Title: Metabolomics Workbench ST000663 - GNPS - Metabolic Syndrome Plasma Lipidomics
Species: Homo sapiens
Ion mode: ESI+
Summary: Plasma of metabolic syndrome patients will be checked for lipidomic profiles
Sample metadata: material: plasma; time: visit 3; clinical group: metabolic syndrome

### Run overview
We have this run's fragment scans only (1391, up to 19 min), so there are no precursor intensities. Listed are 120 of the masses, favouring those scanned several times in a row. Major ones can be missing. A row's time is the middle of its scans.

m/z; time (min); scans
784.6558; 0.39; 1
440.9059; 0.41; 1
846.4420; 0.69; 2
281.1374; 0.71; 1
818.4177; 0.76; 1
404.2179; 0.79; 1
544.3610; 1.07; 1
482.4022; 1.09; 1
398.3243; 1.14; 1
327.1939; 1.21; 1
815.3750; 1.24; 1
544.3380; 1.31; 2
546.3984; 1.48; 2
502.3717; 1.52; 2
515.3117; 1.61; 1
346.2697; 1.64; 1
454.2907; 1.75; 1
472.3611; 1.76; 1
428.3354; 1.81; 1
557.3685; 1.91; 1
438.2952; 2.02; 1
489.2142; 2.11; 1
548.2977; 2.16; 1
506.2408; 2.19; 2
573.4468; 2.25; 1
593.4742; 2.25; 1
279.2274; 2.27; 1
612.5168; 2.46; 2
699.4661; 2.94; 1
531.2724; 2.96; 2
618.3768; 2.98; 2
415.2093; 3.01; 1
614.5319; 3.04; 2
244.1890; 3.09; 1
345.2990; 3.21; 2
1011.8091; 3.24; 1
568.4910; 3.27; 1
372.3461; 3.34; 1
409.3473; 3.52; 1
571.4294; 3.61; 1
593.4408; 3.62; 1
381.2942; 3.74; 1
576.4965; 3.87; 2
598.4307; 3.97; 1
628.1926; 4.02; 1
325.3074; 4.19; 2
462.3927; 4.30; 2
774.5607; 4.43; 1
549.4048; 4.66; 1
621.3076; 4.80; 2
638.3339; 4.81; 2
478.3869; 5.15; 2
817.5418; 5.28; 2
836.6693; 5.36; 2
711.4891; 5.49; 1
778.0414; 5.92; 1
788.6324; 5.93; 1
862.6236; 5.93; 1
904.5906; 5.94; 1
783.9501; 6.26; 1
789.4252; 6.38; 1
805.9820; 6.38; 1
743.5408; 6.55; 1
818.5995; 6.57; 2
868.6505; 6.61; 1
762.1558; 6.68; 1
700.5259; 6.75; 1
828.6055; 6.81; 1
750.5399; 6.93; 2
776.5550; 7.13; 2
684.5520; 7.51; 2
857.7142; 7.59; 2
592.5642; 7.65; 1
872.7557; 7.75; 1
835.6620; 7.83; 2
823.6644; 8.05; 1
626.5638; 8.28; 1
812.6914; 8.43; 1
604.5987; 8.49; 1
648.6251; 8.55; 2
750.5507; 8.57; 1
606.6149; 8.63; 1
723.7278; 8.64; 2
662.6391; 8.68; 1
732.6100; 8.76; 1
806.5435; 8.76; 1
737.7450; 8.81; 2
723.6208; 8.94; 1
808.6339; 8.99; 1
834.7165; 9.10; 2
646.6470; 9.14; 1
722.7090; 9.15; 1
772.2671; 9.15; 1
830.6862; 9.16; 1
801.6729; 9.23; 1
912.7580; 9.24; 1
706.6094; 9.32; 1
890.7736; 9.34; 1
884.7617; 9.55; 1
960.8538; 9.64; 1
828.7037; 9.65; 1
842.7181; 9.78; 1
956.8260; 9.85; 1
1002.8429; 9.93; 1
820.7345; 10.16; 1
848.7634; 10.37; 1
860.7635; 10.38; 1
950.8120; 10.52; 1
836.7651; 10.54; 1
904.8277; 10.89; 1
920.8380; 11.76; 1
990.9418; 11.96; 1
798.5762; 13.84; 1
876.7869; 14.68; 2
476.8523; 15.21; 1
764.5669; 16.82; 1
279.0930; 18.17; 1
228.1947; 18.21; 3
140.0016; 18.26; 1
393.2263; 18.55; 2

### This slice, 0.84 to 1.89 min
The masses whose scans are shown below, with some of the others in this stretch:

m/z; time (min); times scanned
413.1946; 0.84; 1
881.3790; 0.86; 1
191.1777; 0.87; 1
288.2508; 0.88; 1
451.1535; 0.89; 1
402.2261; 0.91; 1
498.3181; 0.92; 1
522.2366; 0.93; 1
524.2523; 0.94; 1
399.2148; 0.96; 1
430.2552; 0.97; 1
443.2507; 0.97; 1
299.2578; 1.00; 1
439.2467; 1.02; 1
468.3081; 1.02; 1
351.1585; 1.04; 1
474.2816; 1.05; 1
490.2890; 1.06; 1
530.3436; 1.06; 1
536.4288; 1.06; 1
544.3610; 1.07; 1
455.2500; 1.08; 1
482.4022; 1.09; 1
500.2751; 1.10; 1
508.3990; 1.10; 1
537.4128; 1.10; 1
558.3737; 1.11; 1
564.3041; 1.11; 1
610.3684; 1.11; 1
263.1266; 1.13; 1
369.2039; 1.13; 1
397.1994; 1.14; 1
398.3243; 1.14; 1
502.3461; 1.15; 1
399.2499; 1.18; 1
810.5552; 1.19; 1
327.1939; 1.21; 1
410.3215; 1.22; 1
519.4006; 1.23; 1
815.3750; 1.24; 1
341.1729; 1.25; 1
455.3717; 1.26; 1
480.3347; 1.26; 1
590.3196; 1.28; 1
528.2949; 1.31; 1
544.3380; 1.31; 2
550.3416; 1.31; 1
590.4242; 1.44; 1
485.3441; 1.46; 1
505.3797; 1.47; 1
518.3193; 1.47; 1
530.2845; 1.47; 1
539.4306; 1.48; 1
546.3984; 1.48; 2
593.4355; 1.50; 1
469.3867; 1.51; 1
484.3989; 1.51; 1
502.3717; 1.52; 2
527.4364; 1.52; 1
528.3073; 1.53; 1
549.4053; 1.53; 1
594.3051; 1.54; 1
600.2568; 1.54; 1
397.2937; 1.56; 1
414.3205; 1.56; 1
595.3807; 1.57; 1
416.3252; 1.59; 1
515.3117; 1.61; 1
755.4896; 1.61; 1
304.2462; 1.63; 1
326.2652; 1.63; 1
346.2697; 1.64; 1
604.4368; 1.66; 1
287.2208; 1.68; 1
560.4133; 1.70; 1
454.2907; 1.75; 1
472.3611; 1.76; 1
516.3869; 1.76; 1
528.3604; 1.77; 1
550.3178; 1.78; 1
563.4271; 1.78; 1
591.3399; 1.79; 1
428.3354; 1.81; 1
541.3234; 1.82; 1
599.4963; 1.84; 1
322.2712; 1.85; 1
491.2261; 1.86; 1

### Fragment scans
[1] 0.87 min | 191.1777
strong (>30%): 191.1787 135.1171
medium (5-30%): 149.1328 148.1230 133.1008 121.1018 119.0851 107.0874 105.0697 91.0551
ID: The ion is C14H23+. (p = 1.00).
Assigned peaks: 191.1787: C14H23+ precursor | 149.1328: C11H17+ | 135.1171: C10H15+ | 133.1008: C10H13+ | 121.1018: C9H13+ | 119.0851: C9H11+ | 105.0697: C8H9+ | 91.0551: C7H7+

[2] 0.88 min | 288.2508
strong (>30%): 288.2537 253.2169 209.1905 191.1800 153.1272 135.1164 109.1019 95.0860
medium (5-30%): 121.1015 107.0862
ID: The ion is C16H34NO3+. (p = 0.95).
Assigned peaks: 288.2537: C16H34NO3+ precursor | 253.2169: C16H29O2+ | 209.1905: C14H25O+ | 191.1800: C14H23+ | 153.1272: C10H17O+ | 135.1164: C10H15+ | 121.1015: C9H13+ | 109.1019: C8H13+ | 107.0862: C8H11+ | 95.0860: C7H11+

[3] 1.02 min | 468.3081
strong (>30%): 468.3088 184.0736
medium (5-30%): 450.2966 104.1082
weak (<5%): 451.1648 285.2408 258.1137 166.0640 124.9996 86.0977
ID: Lipid: LPC 14:0 (C22H46NO7P, [M+H]+).
Assigned peaks: 468.3088: C22H47NO7P+ precursor | 450.2966: C22H45NO6P+ | 285.2408: C17H33O3+ | 184.0736: C5H15NO4P+ | 124.9996: C2H6O4P+

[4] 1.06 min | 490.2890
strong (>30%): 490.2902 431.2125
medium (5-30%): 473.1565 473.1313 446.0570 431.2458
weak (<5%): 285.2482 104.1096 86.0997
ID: Appears at about the same time as scan 3, and together they fit one molecule, C22H46NO7P, as [M+H]+ there and [M+Na]+ here. That would make the ion C22H46NNaO7P+.

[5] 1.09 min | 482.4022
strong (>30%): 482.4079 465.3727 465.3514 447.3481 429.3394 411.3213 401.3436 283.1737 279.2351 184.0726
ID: No confident match or formula.

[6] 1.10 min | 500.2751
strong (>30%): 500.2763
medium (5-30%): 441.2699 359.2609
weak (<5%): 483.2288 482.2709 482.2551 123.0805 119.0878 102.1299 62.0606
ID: lysophosphatidylethanolamine; LPE 20:5; C25H42NO7P; [M+H]+.
Assigned peaks: 500.2763: C25H43NO7P+ precursor | 123.0805: C8H11O+ | 62.0606: C2H8NO+

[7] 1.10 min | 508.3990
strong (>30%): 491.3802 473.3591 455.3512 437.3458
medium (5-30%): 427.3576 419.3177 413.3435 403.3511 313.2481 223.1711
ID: The ion is C30H54NO5+. This scan alone may not settle the call.

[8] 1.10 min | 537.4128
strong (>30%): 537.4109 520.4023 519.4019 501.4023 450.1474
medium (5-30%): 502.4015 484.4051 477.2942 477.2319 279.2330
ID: Tentative composition C32H57O6+.

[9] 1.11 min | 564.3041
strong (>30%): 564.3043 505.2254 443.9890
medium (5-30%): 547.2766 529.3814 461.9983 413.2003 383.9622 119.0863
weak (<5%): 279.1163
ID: The ion is C28H48NNaO7P+. Another ion of the same compound would help confirm this.

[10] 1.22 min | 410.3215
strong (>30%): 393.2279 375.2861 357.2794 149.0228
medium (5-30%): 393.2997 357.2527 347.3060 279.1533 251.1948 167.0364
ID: Likely formula C24H40O4 ([M+NH4]+, ion C24H44NO4+). (p = 0.73).
Assigned peaks: 393.2997: C24H41O4+ | 357.2794: C24H37O2+ | 149.0228: C8H5O3+

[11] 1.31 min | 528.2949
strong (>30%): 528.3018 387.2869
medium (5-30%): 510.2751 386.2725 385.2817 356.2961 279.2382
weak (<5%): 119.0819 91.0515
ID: Tentative composition C27H45NO7P+. What was isolated is the M+2 isotope of that ion. (p = 0.56)

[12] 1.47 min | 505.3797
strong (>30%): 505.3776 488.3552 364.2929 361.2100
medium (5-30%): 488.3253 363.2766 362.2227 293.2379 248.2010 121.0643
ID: Tentative formulas, best first: C26H53N2O7+ 0.22. Losses from the precursor: NH3 to 488.3552.

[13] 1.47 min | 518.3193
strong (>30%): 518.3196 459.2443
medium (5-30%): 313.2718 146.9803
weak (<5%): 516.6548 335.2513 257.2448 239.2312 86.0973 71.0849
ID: The ion is C24H50NNaO7P+.

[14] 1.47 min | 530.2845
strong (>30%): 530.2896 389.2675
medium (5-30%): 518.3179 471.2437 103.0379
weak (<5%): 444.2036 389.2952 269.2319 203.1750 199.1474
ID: Tentative composition C26H45NO8P+. (p = 0.80). Likely class: Glycerophospholipids. This scan alone may not settle the call.
Assigned peaks: 530.2896: C26H45NO8P+ precursor | 389.2675: C24H37O4+ | 199.1474: C15H19+

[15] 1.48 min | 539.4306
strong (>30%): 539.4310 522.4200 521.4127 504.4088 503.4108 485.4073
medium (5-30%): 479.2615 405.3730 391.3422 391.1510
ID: Tentative composition C32H59O6+. This scan alone may not settle the call.

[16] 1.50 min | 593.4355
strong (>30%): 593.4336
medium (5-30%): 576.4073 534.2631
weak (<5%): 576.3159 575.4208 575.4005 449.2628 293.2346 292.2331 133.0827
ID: Unassigned.

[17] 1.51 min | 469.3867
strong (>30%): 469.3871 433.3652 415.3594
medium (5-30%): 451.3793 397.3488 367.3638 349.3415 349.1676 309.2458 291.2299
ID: Tentative composition C28H53O5+. This scan alone may not settle the call.

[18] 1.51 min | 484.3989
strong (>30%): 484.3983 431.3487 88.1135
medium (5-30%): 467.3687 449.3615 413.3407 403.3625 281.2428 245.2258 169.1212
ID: Tentative composition C28H54NO5+. This scan alone may not settle the call.

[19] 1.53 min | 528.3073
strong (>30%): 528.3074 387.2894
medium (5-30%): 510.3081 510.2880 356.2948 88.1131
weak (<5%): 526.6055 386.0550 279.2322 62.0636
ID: Lipid: LPE 22:5 (C27H46NO7P, [M+H]+).
Assigned peaks: 528.3074: C27H47NO7P+ precursor | 387.2894: C25H39O3+ | 356.2948: C24H38NO+ | 279.2322: C18H31O2+

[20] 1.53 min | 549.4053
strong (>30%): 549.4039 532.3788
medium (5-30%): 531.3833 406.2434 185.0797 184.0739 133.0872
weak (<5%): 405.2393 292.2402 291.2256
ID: Not annotated.

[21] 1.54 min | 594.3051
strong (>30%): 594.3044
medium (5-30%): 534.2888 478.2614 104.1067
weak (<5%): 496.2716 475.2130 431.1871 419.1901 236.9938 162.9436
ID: Losses from the precursor: C2H4O2 to 534.2888. Small ions: 104.1067 C5H14NO+.

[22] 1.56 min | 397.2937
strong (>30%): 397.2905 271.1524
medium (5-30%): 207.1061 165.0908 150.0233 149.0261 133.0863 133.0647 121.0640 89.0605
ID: Tentative formulas, best first: C23H41O5+ 0.60. Top candidate: [M+H]+ of C23H40O5. Assuming C23H41O5+: assigned ions: 271.1524 C14H23O5+, 165.0908 C10H13O2+, 133.0647 C9H9O+, 121.0640 C8H9O+.

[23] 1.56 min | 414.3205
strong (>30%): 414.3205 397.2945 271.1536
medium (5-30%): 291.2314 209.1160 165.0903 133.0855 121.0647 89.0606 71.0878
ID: Likely formula C23H40O5 ([M+NH4]+, ion C23H44NO5+). (p = 0.96).
Assigned peaks: 414.3205: C23H44NO5+ precursor | 397.2945: C23H41O5+ | 271.1536: C14H23O5+ | 209.1160: C12H17O3+ | 165.0903: C10H13O2+ | 121.0647: C8H9O+

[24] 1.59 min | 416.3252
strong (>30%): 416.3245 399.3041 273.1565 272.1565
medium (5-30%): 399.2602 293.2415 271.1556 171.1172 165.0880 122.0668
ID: Tentative composition C23H44NO5+. What was isolated is the M+2 isotope of that ion.

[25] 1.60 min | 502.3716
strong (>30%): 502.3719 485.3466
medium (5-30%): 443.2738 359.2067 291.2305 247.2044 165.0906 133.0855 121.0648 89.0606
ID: Likely formula C27H48O7 ([M+NH4]+, ion C27H52NO7+). (p = 0.90). Likely class: Benzene and substituted derivatives.
Assigned peaks: 502.3719: C27H52NO7+ precursor | 485.3466: C27H49O7+ | 359.2067: C18H31O7+ | 247.2044: C17H27O+ | 165.0906: C10H13O2+ | 121.0648: C8H9O+
Chance of each structure for C27H48O7 [M+NH4]+: CCCCCCC(C)(C)c1ccc(OCCOCCOCCOCCOCCOCCO)cc1 13% | CCCCCCCCCc1ccc(OCCOCCOCCOCCOCCOCCO)cc1 12% | something else 75%

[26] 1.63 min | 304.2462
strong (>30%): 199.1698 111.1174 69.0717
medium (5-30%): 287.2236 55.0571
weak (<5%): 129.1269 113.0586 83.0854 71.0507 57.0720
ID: [M+NH4]+ of C16H30O4, probably 2,2,4-Trimethyl-1,3-pentadienol diisobutyrate, CC(C)C(=O)OCC(C)(C)C(OC(=O)C(C)C)C(C)C. (p = 0.89). Likely class: Carboxylic acids and derivatives.
Assigned peaks: 199.1698: C12H23O2+ | 111.1174: C8H15+
Chance of each structure for C16H30O4 [M+NH4]+: 2,2,4-Trimethyl-1,3-pentadienol diisobutyrate, CC(C)C(=O)OCC(C)(C)C(OC(=O)C(C)C)C(C)C 89% | something else 11%

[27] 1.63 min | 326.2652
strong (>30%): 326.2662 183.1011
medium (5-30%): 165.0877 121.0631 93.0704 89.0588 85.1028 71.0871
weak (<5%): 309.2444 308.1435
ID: Small ions: 93.0704 C7H9+, 89.0588 C4H9O2+.

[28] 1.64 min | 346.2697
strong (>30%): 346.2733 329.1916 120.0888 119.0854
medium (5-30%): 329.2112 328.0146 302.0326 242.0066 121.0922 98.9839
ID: Small ions: 119.0854 C9H11+.

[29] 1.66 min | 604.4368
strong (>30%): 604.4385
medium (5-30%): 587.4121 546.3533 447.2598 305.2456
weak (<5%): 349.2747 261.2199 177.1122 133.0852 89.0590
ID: Likely formula C32H58O9 ([M+NH4]+, ion C32H62NO9+). (p = 0.94).
Assigned peaks: 604.4385: C32H62NO9+ precursor | 587.4121: C32H59O9+ | 447.2598: C22H39O9+ | 305.2456: C20H33O2+ | 261.2199: C18H29O+
Chance of each structure for C32H58O9 [M+NH4]+: CCCCCCCCCCc1ccc(OCCOCCOCCOCCOCCOCCOCCOCCO)cc1 (in silico) 13% | something else 87%

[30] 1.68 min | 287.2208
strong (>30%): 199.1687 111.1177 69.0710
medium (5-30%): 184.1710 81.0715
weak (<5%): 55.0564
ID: Comes out with scan 26, and together they fit one molecule, C16H30O4, as [M+NH4]+ there and [M+H]+ here. [M+H]+ of C16H30O4, probably 2,2,4-Trimethyl-1,3-pentadienol diisobutyrate, CC(C)C(=O)OCC(C)(C)C(OC(=O)C(C)C)C(C)C. (p = 0.78). Likely class: Carboxylic acids and derivatives.
Assigned peaks: 199.1687: C12H23O2+ | 111.1177: C8H15+
Chance of each structure for C16H30O4 [M+H]+: 2,2,4-Trimethyl-1,3-pentadienol diisobutyrate, CC(C)C(=O)OCC(C)(C)C(OC(=O)C(C)C)C(C)C 78% | 2,4,4-trimethylpentane-1,3-diyl bis(2-methylpropanoate), CC(C)C(=O)OCC(C)C(OC(=O)C(C)C)C(C)(C)C 6% | (3-butanoyloxy-2,2,4-trimethylpentyl) butanoate, CCCC(=O)OCC(C)(C)C(OC(=O)CCC)C(C)C 4% | something else 12%

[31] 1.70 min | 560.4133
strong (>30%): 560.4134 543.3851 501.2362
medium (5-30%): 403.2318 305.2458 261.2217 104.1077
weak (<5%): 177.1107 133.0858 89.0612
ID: The ion is C30H58NO8+. This scan alone may not settle the call.

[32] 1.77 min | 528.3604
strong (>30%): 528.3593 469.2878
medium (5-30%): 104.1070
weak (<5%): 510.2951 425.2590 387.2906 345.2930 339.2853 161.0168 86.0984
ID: Losses from the precursor: C3H9N to 469.2878. Small ions: 104.1070 C5H14NO+.

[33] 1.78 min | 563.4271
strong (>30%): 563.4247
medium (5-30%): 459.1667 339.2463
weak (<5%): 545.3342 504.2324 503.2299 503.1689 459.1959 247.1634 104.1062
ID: Tentative composition C32H60NaO6+. Another ion of the same compound would help confirm this.

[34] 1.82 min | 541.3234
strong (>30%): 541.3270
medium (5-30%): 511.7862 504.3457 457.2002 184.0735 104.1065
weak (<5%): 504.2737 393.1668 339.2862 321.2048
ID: Small ions: 104.1065 C5H14NO+.

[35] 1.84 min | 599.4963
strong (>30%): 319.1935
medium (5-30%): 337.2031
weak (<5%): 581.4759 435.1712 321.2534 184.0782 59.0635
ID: Tentative composition C34H67N2O6+. Another ion of the same compound would help confirm this.

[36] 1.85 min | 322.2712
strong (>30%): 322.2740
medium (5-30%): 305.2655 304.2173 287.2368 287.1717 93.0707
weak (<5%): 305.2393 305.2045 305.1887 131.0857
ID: Tentative composition C20H36NO2+.

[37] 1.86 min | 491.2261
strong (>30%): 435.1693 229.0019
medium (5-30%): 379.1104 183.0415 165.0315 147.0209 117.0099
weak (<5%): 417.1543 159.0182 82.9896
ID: Tentative composition C23H41O7P2+. (p = 0.59). Likely class: Benzene and substituted derivatives.
Assigned peaks: 435.1693: C19H33O7P2+ | 229.0019: C5H11O6P2+ | 165.0315: C5H10O4P+ | 147.0209: C5H8O3P+

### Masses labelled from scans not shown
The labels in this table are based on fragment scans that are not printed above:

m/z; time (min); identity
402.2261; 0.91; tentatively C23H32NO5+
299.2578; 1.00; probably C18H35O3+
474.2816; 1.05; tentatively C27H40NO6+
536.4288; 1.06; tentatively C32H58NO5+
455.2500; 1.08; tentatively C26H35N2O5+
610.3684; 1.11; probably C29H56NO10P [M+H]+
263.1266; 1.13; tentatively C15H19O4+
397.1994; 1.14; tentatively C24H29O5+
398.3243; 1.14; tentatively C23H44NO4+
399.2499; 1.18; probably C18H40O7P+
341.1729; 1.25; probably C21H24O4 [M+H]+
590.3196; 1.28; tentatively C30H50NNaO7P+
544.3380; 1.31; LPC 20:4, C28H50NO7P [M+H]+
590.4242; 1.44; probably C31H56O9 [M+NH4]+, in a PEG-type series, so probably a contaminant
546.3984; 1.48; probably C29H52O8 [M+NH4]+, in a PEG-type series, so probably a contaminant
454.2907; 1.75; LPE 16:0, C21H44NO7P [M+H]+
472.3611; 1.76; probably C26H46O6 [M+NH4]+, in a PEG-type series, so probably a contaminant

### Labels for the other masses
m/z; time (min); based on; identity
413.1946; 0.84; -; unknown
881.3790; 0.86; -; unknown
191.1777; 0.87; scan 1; C14H23+
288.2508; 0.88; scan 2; C16H34NO3+
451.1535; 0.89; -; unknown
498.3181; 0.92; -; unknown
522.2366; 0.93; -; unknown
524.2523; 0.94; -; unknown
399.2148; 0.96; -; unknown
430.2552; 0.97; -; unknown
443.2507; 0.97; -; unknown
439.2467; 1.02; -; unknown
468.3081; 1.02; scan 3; LPC 14:0, C22H46NO7P [M+H]+
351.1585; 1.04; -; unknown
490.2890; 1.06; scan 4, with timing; probably [M+Na]+ of the molecule that gives 468.3081 (LPC 14:0)
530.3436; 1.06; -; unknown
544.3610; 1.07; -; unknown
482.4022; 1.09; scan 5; unknown
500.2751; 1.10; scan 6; LPE 20:5, C25H42NO7P [M+H]+
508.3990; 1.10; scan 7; probably C30H54NO5+
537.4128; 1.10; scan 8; tentatively C32H57O6+
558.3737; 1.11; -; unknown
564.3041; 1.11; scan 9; probably C28H48NNaO7P+
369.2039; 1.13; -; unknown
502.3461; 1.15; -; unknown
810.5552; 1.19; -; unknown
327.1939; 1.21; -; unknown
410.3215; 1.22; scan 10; probably C24H40O4 [M+NH4]+
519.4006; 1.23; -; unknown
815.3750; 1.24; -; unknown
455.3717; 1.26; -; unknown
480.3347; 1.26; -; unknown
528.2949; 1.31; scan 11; perhaps an isotope peak of C27H45NO7P+
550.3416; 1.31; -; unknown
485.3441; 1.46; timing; probably [M+H]+ of the molecule that gives 502.3717 (C27H48O7), in a PEG-type series, so probably a contaminant
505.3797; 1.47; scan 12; unknown
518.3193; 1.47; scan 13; probably C24H50NNaO7P+
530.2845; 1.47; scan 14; tentatively C26H45NO8P+
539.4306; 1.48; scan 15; tentatively C32H59O6+
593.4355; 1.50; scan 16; unknown
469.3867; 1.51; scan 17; tentatively C28H53O5+
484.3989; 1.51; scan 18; tentatively C28H54NO5+
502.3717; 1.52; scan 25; probably C27H48O7 [M+NH4]+, in a PEG-type series, so probably a contaminant
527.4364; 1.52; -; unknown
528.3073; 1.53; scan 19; LPE 22:5, C27H46NO7P [M+H]+
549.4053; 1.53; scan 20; unknown
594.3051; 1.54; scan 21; unknown
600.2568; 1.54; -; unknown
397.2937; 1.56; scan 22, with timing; probably [M+H]+ of the molecule that gives 414.3205 (C23H40O5), in a PEG-type series, so probably a contaminant
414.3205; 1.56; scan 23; probably C23H40O5 [M+NH4]+, in a PEG-type series, so probably a contaminant
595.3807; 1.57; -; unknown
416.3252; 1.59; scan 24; perhaps an isotope peak of C23H44NO5+
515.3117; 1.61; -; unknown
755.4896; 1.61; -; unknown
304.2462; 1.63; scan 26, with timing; probably [M+NH4]+ of the molecule that gives 287.2208 (C16H30O4), usually a lab contaminant
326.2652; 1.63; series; likely an ethoxylated polymer, one of a series with steps of C2H4O
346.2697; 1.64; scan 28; unknown
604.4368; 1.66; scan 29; probably C32H58O9 [M+NH4]+, in a PEG-type series, so probably a contaminant
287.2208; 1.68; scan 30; likely 2,2,4-Trimethyl-1,3-pentadienol diisobutyrate, C16H30O4 [M+H]+, usually a lab contaminant
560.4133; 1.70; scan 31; probably C30H58NO8+, in a PEG-type series, so probably a contaminant
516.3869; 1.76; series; likely an ethoxylated polymer, one of a series with steps of C2H4O
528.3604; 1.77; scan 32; unknown
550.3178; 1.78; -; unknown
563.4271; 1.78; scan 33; tentatively C32H60NaO6+
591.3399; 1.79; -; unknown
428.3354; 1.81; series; likely an ethoxylated polymer, one of a series with steps of C2H4O
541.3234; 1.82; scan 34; unknown
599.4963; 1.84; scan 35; tentatively C34H67N2O6+
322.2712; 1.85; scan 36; tentatively C20H36NO2+
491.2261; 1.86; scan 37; tentatively C23H41O7P2+

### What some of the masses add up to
- At 1.02 min, 2 masses probably come from one molecule, LPC 14:0 (C22H46NO7P): 468.3081 [M+H]+ and 490.2890 [M+Na]+.
- At 1.52 min, 2 masses probably come from one molecule, C27H48O7, in a PEG-type series, so probably a contaminant: 502.3717 [M+NH4]+ and 485.3441 [M+H]+.
- At 1.56 min, 2 masses probably come from one molecule, C23H40O5, in a PEG-type series, so probably a contaminant: 414.3205 [M+NH4]+ and 397.2937 [M+H]+.
- At 1.68 min, 2 masses probably come from one molecule, likely 2,2,4-Trimethyl-1,3-pentadienol diisobutyrate (C16H30O4), usually a lab contaminant: 287.2208 [M+H]+ and 304.2462 [M+NH4]+.